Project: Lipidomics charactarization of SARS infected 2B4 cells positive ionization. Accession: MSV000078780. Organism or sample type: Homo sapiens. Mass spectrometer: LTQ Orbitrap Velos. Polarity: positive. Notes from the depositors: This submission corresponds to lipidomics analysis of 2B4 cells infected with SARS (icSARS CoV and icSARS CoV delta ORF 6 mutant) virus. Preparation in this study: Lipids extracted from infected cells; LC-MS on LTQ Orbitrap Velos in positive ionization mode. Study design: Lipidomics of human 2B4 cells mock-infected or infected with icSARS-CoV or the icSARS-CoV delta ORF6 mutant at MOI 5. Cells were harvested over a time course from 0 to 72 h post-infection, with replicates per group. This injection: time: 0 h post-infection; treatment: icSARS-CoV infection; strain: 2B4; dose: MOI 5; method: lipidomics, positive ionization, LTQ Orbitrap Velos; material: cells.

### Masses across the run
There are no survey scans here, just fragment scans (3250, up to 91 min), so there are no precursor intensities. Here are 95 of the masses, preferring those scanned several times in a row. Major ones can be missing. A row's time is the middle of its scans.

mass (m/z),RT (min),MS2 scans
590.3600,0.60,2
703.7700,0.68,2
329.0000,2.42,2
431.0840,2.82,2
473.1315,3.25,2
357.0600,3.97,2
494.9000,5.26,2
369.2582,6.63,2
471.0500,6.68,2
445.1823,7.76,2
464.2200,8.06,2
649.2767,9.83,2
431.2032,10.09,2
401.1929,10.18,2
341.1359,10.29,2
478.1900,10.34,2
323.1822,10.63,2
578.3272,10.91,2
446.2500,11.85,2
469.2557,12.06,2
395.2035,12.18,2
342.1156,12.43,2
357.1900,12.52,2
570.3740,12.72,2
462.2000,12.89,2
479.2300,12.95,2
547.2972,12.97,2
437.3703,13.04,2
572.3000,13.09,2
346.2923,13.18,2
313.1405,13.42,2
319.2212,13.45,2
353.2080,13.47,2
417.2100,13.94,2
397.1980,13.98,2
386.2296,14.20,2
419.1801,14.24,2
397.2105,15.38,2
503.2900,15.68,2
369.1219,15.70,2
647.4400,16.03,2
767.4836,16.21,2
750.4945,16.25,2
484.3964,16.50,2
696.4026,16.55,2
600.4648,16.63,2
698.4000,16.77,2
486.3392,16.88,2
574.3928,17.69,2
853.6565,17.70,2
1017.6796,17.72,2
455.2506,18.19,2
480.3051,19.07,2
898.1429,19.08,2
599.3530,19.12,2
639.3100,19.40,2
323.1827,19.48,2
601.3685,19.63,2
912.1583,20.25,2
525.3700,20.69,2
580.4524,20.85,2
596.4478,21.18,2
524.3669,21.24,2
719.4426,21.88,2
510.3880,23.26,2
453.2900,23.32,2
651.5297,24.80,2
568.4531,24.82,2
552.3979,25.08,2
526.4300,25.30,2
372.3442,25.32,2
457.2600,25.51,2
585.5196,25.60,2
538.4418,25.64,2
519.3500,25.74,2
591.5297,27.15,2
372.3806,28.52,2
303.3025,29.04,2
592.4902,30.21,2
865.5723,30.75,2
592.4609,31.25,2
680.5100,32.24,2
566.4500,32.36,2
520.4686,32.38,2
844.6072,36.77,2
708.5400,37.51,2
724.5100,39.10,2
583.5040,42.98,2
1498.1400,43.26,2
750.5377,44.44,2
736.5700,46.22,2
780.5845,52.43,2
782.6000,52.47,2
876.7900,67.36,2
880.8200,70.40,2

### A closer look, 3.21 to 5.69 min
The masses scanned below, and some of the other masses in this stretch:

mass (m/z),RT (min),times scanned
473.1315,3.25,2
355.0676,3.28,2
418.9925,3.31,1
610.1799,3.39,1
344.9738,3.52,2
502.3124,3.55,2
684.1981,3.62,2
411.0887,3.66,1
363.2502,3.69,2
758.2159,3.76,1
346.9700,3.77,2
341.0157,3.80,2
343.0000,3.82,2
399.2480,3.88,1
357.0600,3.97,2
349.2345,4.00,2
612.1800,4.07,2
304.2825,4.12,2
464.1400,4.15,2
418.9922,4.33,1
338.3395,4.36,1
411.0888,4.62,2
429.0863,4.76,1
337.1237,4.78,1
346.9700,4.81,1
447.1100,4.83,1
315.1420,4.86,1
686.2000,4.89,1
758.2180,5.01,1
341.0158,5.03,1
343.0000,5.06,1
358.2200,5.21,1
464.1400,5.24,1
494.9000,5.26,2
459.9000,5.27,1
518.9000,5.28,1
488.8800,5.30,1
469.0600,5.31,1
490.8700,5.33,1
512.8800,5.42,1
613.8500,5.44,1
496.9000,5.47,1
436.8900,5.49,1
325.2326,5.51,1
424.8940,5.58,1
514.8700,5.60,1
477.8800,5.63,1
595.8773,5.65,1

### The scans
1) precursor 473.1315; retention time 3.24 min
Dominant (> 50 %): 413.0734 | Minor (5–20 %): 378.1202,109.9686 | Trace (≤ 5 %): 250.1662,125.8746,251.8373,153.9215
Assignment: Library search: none. Candidate ion formulas, none certain: C21H26N2NaO7S+, score 0.11.

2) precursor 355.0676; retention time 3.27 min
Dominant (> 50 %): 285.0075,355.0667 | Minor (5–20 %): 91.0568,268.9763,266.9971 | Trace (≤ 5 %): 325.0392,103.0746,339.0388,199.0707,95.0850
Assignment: Reads as siloxane background ion.

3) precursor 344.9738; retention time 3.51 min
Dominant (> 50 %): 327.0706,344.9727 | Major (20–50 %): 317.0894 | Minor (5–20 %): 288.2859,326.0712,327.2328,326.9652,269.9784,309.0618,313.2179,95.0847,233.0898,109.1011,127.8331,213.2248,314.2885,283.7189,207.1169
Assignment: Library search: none. No confident formula. By mass alone: 109.1011 C8H13+, 95.0847 C7H11+.

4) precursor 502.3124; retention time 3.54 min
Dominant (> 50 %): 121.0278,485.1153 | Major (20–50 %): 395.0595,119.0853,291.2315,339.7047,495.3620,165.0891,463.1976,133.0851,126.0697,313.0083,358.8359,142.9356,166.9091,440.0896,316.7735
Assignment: Ion formula probably C29H44NO6+. Some main peaks are unassigned, so the spectrum may be mixed.

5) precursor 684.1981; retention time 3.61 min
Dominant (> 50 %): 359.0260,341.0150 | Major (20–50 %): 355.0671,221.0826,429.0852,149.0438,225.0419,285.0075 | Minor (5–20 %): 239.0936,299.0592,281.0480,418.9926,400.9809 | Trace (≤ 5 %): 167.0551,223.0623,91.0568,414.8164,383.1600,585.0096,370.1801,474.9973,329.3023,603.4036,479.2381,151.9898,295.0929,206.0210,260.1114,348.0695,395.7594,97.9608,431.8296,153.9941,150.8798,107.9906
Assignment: Reads as siloxane background ion.

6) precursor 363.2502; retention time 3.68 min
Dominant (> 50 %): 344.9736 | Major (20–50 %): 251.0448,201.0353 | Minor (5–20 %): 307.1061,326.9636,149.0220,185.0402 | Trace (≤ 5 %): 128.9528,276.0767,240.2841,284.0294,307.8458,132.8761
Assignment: Ion formula probably C22H35O4+. Some main peaks are unassigned, so the spectrum may be mixed.

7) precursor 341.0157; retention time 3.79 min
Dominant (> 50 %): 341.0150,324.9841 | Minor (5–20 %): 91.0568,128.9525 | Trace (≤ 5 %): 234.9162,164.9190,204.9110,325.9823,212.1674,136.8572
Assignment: Reads as inorganic or metal-containing ion.

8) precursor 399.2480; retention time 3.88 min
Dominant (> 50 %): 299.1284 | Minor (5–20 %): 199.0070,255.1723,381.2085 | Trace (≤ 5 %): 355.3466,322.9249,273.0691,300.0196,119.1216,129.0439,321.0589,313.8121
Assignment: Ion formula C18H40O7P+; adduct and structure open. This scan alone may not settle the call. Some main peaks are unassigned, so the spectrum may be mixed.

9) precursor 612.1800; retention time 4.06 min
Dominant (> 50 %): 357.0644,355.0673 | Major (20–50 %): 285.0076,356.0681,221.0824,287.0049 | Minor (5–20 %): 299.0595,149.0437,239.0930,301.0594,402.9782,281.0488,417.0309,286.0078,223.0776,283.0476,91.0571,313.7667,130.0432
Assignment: Reads as siloxane background ion. This scan alone may not settle the call.

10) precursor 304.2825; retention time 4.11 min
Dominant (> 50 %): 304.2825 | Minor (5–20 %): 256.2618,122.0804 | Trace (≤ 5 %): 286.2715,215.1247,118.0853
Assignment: Tentatively N,N-bis(2-hydroxyethyl)tridecan-1-amine oxide, CCCCCCCCCCCCC[N+]([O-])(CCO)CCO or a related isomer (C17H37NO3, [M+H]+). Class: Organonitrogen compounds.
Annotated peaks: 304.2825 C17H38NO3+ precursor; 286.2715 C17H36NO2+ (H2O lost); 256.2618 C16H34NO+ (CH4O2 lost); 122.0804 C4H12NO3+ (C13H26 lost); 118.0853 C5H12NO2+ (C12H26O lost)
Ranked candidates for C17H37NO3 [M+H]+: N,N-bis(2-hydroxyethyl)tridecan-1-amine oxide, CCCCCCCCCCCCC[N+]([O-])(CCO)CCO, p=39%; something else, p=61%

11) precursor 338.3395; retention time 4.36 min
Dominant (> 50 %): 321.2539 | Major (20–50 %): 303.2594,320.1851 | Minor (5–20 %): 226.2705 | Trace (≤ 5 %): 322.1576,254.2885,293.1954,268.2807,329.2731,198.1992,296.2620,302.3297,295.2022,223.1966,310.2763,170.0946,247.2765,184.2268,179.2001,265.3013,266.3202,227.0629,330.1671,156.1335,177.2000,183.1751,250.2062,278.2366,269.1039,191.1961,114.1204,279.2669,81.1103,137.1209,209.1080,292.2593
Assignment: Ion formula C22H44NO+; adduct and structure open. This scan alone may not settle the call. Some main peaks are unassigned, so the spectrum may be mixed.

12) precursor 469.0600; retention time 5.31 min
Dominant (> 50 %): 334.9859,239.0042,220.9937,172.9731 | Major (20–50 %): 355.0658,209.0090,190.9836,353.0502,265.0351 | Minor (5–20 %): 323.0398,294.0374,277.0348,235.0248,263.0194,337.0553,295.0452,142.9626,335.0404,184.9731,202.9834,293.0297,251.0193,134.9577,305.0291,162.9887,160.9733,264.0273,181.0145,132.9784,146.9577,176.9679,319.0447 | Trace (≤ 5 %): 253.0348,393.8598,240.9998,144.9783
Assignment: Reads as metal adduct ion.

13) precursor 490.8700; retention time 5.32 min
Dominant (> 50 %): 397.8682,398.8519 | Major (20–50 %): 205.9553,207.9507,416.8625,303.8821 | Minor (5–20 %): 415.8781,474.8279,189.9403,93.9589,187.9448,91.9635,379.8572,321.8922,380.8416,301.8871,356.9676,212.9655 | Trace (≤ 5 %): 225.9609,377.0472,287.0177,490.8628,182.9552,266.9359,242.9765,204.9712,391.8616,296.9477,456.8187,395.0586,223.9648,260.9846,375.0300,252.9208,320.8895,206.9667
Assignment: Reads as inorganic or metal-containing ion.

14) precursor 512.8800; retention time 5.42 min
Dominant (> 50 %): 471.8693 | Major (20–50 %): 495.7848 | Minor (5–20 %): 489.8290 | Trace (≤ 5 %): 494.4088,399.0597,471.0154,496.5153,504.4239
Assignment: Reads as inorganic or metal-containing ion. This scan alone may not settle the call.

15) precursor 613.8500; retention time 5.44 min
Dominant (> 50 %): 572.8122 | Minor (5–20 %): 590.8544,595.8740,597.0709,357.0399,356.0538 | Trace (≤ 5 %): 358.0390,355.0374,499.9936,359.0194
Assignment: Reads as inorganic or metal-containing ion. This scan alone may not settle the call.

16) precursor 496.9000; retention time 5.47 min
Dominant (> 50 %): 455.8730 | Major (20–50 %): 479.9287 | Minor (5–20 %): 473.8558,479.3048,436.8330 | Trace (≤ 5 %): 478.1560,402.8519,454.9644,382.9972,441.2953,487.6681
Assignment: Reads as inorganic or metal-containing ion.

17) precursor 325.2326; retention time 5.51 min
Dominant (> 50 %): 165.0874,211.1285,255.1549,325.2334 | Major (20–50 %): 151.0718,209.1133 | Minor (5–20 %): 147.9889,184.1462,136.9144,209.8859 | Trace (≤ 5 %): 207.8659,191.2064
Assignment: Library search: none. Candidate ion formulas, none certain: C17H34NaO4+, score 0.18.

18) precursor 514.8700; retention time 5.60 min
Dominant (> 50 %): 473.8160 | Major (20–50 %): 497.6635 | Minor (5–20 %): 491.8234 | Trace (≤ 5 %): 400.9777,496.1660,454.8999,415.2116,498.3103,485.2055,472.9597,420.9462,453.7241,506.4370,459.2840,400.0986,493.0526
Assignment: Reads as inorganic or metal-containing ion.

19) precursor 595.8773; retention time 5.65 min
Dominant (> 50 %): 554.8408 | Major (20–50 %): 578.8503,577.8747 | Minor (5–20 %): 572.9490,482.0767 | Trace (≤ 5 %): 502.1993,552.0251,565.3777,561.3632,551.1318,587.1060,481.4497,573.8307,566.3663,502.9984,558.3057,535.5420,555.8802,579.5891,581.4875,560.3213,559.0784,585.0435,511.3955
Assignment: Reads as inorganic or metal-containing ion. This scan alone may not settle the call.

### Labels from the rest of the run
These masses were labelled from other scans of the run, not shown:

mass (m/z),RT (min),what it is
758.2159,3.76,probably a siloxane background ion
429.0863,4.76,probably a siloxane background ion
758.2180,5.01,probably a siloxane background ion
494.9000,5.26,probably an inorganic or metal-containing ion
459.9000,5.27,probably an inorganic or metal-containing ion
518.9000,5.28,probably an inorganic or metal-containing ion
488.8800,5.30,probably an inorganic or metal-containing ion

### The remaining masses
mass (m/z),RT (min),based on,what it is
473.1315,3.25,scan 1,unknown
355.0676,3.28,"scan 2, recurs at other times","probably a siloxane background ion (perhaps background, or a peak's tail)"
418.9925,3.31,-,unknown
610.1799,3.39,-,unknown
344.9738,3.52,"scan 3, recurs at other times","unknown (perhaps background, or a peak's tail)"
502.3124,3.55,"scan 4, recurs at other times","tentatively C29H44NO6+ (the spectrum may be mixed) (perhaps background, or a peak's tail)"
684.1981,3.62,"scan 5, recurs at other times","probably a siloxane background ion (perhaps background, or a peak's tail)"
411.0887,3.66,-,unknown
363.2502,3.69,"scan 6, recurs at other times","tentatively C22H35O4+ (the spectrum may be mixed) (perhaps background, or a peak's tail)"
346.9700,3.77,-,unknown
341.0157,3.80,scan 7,probably an inorganic or metal-containing ion
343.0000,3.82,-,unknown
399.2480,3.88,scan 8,probably C18H40O7P+ (the spectrum may be mixed)
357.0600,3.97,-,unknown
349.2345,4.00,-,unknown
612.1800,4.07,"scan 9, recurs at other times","probably a siloxane background ion (perhaps background, or a peak's tail)"
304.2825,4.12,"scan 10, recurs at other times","tentatively N,N-bis(2-hydroxyethyl)tridecan-1-amine oxide or an isomer, C17H37NO3 [M+H]+, usually a lab contaminant (perhaps background, or a peak's tail)"
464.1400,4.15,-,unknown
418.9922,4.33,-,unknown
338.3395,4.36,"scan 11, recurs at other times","probably C22H44NO+ (the spectrum may be mixed) (perhaps background, or a peak's tail)"
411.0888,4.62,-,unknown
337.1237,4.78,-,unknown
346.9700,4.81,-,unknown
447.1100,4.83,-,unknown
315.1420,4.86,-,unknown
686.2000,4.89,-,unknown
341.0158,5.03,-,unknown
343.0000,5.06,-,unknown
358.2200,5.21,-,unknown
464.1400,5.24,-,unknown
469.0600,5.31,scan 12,probably a metal adduct ion
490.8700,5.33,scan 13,probably an inorganic or metal-containing ion
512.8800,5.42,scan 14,probably an inorganic or metal-containing ion
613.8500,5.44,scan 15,probably an inorganic or metal-containing ion
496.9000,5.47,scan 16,probably an inorganic or metal-containing ion
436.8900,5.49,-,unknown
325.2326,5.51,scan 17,unknown
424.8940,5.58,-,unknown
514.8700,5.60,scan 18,probably an inorganic or metal-containing ion
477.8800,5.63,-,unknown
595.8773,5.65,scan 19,probably an inorganic or metal-containing ion